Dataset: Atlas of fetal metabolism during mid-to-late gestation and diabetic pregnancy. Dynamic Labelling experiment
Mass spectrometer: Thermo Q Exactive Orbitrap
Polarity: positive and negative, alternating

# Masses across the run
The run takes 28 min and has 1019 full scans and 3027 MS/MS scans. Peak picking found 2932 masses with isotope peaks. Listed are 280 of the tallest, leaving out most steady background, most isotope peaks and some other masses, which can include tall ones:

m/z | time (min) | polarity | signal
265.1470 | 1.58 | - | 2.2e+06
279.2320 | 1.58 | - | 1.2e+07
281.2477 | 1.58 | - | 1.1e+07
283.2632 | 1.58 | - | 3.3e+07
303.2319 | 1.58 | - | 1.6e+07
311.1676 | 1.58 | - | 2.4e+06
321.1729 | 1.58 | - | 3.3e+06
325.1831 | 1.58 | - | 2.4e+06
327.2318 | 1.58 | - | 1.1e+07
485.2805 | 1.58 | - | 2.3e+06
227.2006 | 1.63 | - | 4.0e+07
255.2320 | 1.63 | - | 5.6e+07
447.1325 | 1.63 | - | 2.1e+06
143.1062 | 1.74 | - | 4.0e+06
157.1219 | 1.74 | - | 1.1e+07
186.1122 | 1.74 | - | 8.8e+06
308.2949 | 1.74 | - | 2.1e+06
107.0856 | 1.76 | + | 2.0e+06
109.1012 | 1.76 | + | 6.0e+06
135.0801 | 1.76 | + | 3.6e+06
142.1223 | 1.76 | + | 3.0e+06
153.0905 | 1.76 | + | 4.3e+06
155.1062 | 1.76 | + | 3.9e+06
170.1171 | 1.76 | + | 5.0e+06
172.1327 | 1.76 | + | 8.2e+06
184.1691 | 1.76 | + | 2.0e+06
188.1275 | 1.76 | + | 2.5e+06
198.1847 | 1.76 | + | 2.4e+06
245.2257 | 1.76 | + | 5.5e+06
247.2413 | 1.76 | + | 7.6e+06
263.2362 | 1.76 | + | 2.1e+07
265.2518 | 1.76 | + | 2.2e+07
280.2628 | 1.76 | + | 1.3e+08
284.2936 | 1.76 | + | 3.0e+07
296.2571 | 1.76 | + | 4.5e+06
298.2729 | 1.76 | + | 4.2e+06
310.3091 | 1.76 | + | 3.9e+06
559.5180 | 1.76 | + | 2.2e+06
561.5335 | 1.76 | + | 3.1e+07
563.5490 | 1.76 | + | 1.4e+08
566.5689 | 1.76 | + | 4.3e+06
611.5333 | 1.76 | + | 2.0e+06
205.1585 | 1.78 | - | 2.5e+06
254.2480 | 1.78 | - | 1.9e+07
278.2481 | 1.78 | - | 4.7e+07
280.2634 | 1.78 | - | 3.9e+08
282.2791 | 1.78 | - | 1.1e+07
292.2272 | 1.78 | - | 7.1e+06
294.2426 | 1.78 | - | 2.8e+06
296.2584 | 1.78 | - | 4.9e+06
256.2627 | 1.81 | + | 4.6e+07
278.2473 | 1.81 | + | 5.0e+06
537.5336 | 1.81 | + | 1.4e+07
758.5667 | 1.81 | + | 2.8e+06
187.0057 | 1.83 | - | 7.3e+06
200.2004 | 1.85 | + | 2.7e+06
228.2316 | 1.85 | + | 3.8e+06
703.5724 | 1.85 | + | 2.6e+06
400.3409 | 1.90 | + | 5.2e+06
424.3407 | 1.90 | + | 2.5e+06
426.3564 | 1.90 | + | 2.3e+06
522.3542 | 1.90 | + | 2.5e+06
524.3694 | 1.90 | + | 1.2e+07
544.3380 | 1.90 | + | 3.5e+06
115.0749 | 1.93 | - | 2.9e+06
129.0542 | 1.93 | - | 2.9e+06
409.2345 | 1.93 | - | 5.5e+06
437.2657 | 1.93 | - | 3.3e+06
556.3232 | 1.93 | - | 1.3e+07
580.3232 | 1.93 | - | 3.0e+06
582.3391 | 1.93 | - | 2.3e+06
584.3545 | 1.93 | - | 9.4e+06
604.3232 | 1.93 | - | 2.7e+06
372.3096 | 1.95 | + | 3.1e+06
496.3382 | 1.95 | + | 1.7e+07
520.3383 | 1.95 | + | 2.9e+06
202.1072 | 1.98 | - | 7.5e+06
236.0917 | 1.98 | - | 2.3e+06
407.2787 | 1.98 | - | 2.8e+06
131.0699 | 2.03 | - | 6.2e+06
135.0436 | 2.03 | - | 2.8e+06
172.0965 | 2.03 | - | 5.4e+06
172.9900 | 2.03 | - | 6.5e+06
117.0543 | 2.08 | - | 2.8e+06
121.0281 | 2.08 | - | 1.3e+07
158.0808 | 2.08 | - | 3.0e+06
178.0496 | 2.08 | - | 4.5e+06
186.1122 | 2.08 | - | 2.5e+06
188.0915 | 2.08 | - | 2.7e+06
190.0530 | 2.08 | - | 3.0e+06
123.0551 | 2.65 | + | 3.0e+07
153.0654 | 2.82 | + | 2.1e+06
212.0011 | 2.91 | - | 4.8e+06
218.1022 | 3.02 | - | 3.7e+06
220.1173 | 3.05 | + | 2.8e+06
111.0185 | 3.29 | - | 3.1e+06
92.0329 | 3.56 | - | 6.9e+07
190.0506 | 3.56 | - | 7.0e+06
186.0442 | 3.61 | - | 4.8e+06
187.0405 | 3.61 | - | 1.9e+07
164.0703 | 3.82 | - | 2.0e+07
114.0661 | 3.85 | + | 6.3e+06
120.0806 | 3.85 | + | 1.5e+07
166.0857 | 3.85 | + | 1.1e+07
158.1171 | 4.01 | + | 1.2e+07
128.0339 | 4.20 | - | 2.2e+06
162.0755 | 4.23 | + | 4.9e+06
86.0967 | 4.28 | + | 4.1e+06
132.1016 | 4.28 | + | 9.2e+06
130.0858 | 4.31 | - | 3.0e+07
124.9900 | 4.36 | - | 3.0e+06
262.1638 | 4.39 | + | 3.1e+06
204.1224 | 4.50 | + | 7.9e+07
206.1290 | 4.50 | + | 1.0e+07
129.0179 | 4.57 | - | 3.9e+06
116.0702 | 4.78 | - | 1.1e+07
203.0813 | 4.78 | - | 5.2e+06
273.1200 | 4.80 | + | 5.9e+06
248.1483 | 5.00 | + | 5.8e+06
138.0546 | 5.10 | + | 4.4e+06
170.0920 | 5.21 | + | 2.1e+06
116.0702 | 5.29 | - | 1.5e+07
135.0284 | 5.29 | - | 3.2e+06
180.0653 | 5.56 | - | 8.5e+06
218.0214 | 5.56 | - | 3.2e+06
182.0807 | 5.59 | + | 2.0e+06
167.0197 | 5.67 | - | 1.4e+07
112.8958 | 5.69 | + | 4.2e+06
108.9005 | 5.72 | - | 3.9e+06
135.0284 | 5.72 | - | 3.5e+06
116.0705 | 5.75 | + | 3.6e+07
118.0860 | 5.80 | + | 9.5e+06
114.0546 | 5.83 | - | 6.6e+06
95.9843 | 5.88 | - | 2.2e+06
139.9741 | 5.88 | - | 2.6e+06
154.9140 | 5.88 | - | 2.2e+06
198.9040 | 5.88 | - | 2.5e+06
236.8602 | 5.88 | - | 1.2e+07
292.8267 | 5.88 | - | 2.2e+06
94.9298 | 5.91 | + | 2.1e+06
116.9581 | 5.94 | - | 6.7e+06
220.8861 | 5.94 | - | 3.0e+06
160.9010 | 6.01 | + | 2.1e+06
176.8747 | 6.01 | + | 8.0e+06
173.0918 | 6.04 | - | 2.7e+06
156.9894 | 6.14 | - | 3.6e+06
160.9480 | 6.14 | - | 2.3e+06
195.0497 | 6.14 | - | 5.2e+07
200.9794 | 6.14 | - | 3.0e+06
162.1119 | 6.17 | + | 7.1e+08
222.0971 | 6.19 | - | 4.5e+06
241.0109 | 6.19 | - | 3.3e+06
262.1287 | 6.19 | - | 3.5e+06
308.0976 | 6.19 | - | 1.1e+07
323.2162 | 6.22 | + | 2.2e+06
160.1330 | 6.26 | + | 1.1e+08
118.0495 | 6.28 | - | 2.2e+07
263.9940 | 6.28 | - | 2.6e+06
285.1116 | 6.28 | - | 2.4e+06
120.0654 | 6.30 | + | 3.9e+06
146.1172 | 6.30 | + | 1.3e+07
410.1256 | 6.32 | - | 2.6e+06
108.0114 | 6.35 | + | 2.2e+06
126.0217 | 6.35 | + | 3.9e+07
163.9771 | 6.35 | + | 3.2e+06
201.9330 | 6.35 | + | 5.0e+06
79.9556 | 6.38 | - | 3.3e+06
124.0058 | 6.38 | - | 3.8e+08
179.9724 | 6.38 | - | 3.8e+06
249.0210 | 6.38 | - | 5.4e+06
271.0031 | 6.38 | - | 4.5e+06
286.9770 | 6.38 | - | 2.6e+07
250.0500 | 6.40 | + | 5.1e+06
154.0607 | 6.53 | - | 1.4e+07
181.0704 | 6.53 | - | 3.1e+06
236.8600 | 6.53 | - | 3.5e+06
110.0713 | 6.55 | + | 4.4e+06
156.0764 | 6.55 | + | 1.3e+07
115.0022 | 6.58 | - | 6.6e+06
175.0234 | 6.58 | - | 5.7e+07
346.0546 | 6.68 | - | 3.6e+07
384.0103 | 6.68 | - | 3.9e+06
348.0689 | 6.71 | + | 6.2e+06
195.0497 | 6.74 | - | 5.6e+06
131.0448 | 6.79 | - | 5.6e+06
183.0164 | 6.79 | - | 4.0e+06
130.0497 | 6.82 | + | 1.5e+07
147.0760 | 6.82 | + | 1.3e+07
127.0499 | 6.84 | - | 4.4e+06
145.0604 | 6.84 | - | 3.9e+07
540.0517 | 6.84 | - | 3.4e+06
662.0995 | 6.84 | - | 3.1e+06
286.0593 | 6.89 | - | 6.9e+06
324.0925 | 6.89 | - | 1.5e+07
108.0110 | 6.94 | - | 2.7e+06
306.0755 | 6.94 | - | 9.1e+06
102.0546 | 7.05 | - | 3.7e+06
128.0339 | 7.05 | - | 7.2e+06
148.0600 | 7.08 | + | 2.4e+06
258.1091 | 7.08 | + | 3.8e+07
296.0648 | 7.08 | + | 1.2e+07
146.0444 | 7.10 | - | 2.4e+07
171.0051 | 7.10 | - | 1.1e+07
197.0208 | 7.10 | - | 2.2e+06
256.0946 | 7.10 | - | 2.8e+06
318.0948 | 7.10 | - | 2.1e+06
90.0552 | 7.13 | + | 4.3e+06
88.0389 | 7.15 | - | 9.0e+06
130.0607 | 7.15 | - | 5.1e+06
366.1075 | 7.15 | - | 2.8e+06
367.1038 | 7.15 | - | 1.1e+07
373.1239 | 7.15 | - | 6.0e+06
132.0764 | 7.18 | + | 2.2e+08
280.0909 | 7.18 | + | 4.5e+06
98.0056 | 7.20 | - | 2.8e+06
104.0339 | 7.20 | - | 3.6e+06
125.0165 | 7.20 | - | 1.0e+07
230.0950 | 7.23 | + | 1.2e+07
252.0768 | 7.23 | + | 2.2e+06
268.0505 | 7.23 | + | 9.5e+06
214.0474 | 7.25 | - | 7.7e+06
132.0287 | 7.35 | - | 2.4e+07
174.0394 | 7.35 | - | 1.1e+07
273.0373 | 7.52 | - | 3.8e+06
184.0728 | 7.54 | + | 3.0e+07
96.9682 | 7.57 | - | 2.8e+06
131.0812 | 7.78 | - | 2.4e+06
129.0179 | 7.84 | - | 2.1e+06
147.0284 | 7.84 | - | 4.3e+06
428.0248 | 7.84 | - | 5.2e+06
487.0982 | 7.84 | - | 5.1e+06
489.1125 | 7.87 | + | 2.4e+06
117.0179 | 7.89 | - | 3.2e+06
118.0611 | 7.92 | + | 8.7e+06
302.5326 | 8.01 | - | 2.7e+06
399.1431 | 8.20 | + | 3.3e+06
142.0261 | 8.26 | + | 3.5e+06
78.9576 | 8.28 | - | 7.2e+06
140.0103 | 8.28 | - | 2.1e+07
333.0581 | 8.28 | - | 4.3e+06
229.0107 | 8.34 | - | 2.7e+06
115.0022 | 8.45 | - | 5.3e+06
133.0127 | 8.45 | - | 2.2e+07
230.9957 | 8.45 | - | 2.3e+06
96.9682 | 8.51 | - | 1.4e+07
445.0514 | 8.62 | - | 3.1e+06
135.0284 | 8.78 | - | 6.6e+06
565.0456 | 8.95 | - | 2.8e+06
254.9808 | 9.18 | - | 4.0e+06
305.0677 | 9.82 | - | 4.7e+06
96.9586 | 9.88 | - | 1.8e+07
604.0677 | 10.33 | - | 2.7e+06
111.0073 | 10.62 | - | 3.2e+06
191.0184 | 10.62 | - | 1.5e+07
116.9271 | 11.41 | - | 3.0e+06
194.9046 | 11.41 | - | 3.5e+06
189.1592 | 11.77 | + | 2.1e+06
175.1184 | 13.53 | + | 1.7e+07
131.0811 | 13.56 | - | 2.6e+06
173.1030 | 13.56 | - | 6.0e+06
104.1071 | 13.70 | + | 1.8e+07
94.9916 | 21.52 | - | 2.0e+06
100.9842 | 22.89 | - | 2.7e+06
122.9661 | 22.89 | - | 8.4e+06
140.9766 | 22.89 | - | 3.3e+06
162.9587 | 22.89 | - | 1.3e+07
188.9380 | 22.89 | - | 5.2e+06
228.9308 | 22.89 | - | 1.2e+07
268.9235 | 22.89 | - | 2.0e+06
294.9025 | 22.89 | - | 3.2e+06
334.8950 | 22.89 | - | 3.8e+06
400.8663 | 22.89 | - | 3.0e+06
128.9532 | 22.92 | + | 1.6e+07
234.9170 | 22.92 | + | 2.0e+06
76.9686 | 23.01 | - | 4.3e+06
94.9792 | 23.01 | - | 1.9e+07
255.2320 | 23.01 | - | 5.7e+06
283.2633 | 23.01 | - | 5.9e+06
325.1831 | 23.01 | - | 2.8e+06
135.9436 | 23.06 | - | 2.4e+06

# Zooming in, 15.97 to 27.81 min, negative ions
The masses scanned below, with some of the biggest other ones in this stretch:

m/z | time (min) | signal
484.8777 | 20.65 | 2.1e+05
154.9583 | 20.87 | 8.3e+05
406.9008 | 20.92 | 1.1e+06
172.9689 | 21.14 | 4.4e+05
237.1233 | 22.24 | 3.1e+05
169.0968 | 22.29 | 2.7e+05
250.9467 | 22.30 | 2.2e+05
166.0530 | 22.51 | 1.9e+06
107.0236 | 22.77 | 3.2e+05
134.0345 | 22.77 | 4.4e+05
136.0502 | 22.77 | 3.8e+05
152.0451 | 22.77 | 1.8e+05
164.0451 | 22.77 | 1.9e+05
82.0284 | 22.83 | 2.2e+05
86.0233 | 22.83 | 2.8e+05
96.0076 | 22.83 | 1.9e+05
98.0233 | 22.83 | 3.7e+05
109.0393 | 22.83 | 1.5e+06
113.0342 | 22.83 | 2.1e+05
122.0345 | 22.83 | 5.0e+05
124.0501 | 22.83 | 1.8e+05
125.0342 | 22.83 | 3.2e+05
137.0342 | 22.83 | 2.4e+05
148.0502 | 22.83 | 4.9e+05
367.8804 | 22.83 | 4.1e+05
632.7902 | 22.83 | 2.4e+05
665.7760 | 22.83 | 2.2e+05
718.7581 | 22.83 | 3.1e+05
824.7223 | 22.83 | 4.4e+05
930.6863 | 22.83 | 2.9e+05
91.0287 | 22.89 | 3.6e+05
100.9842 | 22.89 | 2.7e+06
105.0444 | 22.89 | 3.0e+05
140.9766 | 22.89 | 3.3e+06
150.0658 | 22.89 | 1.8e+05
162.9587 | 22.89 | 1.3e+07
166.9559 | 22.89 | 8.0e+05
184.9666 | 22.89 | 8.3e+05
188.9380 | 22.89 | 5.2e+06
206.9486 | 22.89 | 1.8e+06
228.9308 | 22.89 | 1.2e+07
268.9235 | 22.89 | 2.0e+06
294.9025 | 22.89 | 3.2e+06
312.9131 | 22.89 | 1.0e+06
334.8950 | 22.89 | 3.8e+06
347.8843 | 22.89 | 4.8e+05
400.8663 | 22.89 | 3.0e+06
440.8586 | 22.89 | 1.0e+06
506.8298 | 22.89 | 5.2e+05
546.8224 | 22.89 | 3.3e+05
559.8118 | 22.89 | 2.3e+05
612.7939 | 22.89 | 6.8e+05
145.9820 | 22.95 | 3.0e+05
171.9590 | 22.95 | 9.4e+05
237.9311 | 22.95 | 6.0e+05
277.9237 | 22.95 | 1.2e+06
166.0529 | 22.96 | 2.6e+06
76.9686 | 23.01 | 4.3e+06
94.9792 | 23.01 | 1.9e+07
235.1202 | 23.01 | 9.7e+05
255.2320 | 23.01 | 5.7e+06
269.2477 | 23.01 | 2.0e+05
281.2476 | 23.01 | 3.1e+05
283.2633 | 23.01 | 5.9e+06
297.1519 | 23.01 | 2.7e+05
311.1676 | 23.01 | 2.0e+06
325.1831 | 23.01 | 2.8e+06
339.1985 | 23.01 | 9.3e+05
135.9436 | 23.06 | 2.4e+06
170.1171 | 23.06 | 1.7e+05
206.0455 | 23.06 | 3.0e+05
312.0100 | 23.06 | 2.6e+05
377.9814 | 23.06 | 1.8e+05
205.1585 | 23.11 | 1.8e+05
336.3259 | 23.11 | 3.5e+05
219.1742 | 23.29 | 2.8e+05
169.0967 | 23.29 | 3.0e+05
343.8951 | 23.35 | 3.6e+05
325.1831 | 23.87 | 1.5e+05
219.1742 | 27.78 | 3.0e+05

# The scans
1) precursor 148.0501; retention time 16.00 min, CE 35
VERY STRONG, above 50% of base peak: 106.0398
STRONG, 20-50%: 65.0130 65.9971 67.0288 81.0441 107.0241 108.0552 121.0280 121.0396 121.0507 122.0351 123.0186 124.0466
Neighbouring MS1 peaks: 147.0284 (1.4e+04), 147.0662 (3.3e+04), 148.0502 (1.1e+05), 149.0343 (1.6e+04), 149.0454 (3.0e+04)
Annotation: Losses from the precursor: HCN to 121.0396, C2H2O to 106.0398.

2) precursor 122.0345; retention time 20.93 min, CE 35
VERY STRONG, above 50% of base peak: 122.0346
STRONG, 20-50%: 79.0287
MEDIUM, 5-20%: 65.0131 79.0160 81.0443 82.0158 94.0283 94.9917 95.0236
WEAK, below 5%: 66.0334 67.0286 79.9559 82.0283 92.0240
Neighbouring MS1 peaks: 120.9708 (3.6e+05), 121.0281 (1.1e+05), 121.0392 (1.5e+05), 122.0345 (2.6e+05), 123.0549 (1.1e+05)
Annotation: Losses from the precursor: HCN to 95.0236, CH2O to 92.0240, HNCO to 79.0287.

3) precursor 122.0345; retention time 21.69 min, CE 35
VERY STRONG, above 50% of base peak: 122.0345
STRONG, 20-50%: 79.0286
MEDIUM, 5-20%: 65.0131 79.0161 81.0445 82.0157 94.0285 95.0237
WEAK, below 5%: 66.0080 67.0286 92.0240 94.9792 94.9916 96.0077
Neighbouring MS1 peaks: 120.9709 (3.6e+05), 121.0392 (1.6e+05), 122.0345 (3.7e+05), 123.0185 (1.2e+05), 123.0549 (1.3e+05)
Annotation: Losses from the precursor: HCN to 95.0237, CH2O to 92.0240, HNCO to 79.0286.

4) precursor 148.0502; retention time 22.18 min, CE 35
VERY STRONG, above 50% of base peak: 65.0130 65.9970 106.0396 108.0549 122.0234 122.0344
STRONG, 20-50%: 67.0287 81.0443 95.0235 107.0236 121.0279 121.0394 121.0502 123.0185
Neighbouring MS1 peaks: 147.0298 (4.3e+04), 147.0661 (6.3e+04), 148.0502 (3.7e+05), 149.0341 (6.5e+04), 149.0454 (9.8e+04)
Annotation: Losses from the precursor: HCN to 121.0394, C2H2O to 106.0396.

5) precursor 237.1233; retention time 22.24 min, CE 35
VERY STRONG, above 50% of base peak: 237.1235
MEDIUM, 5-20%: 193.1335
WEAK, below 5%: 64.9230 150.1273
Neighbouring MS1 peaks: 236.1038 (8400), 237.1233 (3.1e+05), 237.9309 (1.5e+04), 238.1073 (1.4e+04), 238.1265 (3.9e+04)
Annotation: Tentative composition C12H17N2O3-. A better scan would help confirm this.

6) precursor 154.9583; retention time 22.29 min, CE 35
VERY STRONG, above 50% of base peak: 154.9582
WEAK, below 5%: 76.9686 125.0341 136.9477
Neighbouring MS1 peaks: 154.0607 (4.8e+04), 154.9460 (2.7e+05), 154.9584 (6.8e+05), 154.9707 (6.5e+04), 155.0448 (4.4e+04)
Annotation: Reads as inorganic or metal-containing ion. A better scan would help confirm this.

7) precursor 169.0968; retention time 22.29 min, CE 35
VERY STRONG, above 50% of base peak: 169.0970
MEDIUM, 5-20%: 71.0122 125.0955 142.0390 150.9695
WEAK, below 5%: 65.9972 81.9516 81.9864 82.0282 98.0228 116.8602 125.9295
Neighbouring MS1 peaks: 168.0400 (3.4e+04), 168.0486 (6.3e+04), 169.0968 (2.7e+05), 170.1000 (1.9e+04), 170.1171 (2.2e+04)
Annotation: Tentative composition C8H13N2O2-. This spectrum alone may not be enough to confirm it.

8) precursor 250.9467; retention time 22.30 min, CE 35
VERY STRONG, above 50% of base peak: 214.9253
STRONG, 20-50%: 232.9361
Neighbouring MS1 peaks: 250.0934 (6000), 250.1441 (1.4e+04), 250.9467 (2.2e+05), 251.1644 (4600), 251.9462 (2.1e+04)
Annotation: Reads as inorganic or metal-containing ion.

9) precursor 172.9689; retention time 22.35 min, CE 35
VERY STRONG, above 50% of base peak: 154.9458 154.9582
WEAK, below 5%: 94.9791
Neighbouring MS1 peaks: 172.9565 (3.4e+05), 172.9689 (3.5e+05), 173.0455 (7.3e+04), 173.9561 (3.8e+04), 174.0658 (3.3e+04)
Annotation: Reads as inorganic or metal-containing ion. The spectrum may be mixed.

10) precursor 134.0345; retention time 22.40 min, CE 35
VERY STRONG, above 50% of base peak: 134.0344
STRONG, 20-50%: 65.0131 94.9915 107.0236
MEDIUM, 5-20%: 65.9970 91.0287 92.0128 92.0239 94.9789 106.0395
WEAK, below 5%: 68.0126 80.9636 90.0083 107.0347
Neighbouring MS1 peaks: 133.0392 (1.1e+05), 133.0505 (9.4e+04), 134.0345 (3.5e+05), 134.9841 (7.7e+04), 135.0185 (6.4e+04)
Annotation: Losses from the precursor: HCN to 107.0236, CO to 106.0395, C2H2O to 92.0239, HNCO to 91.0287.

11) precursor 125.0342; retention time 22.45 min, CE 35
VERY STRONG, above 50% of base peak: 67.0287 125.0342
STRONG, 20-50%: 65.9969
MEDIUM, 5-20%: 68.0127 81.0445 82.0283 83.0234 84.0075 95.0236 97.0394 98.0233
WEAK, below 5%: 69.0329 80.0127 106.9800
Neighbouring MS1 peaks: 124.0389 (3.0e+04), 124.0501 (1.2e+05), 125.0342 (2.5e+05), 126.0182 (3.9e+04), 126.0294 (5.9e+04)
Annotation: Losses from the precursor: HCN to 98.0233, CO to 97.0394, C2H2O to 83.0234, HNCO to 82.0283.

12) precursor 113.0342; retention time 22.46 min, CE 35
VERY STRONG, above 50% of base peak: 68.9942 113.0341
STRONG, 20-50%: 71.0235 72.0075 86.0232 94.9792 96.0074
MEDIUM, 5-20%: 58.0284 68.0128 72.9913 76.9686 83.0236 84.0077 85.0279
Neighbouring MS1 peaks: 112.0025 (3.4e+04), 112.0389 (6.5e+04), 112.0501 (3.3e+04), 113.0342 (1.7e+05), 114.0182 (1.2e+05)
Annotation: Losses from the precursor: NH3 to 96.0074, HCN to 86.0232, CH2O to 83.0236, C2H2O to 71.0235.

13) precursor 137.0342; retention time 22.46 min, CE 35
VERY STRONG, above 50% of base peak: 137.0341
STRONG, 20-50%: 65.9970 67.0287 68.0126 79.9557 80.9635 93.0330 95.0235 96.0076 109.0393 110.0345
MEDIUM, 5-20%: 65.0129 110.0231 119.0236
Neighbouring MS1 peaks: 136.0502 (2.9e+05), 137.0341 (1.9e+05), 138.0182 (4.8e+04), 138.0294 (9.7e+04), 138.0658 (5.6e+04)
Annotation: The ion at 68.0126 would be the monomer if this is a proton-bound dimer. Losses from the precursor: H2O to 119.0236, HCN to 110.0231, CO to 109.0393, C2H2O to 95.0235.

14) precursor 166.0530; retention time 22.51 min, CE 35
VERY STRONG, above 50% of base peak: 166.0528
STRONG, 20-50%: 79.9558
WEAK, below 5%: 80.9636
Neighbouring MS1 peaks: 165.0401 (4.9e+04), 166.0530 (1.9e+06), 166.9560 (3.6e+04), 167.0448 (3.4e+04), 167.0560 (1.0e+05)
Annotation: Reads as inorganic or metal-containing ion. A better scan would help confirm this.

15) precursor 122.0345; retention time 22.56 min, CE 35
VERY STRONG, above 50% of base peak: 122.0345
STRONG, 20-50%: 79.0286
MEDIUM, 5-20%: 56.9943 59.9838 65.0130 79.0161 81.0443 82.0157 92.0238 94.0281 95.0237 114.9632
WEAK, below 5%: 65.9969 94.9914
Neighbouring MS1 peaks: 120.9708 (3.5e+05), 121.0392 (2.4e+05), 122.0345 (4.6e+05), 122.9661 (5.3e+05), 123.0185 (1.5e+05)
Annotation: Losses from the precursor: HCN to 95.0237, CH2O to 92.0238, HNCO to 79.0286.

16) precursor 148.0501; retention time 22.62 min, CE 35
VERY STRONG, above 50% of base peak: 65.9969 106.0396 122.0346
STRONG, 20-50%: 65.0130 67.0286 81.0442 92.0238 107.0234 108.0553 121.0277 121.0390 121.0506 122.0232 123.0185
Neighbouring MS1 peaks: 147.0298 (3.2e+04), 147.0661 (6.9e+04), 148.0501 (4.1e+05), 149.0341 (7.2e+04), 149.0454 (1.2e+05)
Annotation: Losses from the precursor: HCN to 121.0390, C2H2O to 106.0396.

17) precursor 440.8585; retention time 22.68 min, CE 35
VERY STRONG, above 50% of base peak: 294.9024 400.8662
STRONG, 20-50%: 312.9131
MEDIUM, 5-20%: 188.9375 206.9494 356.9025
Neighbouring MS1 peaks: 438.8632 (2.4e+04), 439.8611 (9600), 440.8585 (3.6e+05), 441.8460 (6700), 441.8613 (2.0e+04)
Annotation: Reads as inorganic or metal-containing ion.

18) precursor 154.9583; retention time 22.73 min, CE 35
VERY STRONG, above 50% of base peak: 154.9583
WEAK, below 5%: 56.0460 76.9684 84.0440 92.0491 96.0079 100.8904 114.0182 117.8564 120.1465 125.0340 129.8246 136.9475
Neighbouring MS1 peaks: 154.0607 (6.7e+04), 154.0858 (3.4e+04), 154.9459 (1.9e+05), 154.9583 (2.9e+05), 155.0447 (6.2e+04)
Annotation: Reads as inorganic or metal-containing ion. A better scan would help confirm this. The spectrum may be mixed.

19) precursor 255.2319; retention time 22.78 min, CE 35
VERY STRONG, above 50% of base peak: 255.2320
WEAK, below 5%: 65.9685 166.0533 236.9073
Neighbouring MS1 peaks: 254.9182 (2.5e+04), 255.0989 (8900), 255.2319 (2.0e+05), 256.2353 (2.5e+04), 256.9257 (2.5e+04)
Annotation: The ion is C16H31O2-.

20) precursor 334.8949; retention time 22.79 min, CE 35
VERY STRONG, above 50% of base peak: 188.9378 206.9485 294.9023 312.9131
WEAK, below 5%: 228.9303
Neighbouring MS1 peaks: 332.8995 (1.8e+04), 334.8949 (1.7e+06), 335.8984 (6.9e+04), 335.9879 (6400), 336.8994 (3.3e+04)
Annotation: Reads as inorganic or metal-containing ion.

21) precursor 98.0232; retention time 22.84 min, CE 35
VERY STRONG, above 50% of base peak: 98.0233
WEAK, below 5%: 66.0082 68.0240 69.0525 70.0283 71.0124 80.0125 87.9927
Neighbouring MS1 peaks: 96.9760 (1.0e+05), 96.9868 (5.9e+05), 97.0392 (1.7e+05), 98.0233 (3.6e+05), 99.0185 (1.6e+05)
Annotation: Losses from the precursor: H2O to 80.0125, HCN to 71.0124, CO to 70.0283.

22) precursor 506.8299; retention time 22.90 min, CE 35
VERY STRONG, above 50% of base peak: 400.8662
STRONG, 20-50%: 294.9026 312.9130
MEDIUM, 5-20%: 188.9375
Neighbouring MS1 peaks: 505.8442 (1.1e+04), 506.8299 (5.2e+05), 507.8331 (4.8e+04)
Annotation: Reads as inorganic or metal-containing ion.

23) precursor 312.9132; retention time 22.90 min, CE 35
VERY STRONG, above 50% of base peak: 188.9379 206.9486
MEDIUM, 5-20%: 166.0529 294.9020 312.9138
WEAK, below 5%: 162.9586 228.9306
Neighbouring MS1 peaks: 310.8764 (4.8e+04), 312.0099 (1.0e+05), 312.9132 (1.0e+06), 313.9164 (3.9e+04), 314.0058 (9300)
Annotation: Reads as inorganic or metal-containing ion.

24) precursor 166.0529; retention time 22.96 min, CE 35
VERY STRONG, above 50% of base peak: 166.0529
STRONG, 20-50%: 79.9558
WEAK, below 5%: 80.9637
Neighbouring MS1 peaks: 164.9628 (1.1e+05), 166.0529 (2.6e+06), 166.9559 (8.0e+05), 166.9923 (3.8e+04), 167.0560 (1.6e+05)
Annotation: Reads as inorganic or metal-containing ion. A better scan would help confirm this.

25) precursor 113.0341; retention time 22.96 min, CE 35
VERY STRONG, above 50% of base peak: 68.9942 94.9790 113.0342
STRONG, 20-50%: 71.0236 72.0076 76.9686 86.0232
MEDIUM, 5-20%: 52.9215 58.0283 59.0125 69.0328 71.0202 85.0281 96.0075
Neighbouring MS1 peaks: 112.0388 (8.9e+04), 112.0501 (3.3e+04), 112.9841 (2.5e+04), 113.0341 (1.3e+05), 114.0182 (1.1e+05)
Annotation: Losses from the precursor: NH3 to 96.0075, HCN to 86.0232, C2H2O to 71.0236.

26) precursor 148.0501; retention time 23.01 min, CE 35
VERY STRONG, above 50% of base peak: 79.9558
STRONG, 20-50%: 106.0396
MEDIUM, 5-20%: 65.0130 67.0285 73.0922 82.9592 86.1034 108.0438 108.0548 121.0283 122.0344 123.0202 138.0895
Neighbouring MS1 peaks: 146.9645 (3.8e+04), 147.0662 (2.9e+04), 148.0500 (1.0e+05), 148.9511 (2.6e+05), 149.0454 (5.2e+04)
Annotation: Losses from the precursor: C2H2O to 106.0396.

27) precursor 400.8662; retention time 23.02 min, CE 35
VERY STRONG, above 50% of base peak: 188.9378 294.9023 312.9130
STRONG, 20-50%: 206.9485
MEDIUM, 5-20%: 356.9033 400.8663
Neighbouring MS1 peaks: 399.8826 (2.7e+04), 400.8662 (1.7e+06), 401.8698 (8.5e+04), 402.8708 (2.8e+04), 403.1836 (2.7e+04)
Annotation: Reads as inorganic or metal-containing ion.

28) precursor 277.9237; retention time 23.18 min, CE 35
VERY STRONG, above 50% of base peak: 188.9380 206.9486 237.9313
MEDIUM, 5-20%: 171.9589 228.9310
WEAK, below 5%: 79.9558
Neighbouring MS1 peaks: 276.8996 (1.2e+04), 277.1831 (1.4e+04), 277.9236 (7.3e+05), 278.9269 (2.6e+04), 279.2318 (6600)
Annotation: Reads as inorganic or metal-containing ion.

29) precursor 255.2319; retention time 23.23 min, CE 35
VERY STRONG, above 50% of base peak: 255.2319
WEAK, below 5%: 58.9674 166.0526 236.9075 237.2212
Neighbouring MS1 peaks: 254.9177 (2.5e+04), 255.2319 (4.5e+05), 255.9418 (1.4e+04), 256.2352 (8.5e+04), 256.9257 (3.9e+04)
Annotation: Tentative composition C16H31O2-.

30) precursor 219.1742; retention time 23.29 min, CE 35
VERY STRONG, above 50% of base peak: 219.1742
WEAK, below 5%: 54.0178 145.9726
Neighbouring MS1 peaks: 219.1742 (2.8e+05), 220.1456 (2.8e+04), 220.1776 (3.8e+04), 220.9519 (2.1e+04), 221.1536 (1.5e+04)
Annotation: Tentative composition C15H23O-. A better scan would help confirm this.

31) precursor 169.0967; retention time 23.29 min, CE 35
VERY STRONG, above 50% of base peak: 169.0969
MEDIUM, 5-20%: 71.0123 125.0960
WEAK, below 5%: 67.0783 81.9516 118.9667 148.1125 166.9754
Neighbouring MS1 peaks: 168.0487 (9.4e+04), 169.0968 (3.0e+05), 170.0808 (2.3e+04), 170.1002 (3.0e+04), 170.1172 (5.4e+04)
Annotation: Tentative composition C8H13N2O2-. This spectrum alone may not be enough to confirm it.

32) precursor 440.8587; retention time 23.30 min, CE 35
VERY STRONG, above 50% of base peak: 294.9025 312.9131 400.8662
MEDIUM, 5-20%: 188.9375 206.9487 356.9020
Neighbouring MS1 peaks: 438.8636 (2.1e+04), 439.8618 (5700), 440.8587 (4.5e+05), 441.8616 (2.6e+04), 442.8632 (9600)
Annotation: Reads as inorganic or metal-containing ion.

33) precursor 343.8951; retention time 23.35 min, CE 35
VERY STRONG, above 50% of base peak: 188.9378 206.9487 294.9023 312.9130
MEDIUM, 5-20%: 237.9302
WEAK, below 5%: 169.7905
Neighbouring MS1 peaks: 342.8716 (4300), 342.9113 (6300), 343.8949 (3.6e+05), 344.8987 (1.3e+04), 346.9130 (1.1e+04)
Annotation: Reads as inorganic or metal-containing ion.

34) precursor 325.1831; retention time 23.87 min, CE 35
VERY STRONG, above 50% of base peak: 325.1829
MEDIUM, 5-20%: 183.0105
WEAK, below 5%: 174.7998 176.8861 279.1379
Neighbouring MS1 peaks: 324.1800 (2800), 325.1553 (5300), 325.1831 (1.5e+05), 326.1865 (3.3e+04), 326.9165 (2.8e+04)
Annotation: Tentative composition C18H29O3S-.

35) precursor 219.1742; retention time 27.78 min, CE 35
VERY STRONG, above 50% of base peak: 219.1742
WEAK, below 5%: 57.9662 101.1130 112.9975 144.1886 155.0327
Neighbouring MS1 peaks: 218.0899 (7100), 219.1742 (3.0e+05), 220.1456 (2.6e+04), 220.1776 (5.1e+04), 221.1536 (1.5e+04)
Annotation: Tentative composition C15H23O-.

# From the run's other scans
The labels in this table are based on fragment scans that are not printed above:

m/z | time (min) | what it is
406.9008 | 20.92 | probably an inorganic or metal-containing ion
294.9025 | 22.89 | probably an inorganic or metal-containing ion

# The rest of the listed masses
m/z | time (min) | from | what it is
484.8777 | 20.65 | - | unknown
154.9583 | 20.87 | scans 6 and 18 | probably an inorganic or metal-containing ion
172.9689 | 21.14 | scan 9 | probably an inorganic or metal-containing ion
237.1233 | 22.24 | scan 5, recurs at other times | tentatively C12H17N2O3- (perhaps background, or a peak's tail)
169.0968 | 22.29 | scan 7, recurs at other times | tentatively C8H13N2O2- (perhaps background, or a peak's tail)
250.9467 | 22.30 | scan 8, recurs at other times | probably an inorganic or metal-containing ion (perhaps background, or a peak's tail)
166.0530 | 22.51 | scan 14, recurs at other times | probably an inorganic or metal-containing ion (perhaps background, or a peak's tail)
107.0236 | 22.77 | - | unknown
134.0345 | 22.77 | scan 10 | unknown
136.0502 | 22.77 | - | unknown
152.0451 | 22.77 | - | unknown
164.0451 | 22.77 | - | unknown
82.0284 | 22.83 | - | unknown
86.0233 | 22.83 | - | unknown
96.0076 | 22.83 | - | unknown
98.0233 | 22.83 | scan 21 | unknown
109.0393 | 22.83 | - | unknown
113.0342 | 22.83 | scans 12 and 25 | unknown
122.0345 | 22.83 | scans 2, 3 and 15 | unknown
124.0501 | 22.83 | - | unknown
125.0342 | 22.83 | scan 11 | unknown
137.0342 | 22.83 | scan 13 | unknown
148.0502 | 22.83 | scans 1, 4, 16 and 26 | unknown
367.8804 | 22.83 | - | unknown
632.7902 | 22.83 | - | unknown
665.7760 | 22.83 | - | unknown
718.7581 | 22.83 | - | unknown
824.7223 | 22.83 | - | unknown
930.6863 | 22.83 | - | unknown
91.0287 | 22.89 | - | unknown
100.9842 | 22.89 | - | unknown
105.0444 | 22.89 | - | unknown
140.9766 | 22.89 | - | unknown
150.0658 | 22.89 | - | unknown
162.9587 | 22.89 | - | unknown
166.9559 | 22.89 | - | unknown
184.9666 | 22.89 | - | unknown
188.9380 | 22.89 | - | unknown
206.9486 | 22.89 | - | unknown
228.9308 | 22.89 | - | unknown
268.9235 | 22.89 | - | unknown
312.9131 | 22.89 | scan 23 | probably an inorganic or metal-containing ion
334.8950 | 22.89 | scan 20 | probably an inorganic or metal-containing ion
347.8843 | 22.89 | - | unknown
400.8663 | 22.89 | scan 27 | probably an inorganic or metal-containing ion
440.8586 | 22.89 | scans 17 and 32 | probably an inorganic or metal-containing ion
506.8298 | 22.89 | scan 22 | probably an inorganic or metal-containing ion
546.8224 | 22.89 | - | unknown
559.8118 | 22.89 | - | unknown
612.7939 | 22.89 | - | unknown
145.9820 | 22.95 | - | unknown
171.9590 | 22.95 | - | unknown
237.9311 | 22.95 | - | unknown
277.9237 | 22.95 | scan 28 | probably an inorganic or metal-containing ion
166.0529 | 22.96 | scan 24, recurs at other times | probably an inorganic or metal-containing ion (perhaps background, or a peak's tail)
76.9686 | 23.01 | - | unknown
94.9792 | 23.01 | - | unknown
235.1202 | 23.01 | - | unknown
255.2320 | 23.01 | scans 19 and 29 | probably C16H31O2-
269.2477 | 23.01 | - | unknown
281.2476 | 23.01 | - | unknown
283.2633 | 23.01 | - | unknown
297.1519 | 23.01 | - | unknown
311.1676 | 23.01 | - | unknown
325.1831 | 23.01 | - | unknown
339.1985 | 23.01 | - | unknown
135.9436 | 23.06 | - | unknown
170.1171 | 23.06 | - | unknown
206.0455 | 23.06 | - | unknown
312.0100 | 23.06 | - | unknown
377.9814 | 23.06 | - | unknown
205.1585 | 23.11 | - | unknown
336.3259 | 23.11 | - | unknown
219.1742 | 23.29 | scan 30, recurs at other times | tentatively C15H23O- (perhaps background, or a peak's tail)
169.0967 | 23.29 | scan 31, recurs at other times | tentatively C8H13N2O2- (perhaps background, or a peak's tail)
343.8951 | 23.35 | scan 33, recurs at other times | probably an inorganic or metal-containing ion (perhaps background, or a peak's tail)
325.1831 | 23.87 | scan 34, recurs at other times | tentatively C18H29O3S- (perhaps background, or a peak's tail)
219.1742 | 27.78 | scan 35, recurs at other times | tentatively C15H23O- (perhaps background, or a peak's tail)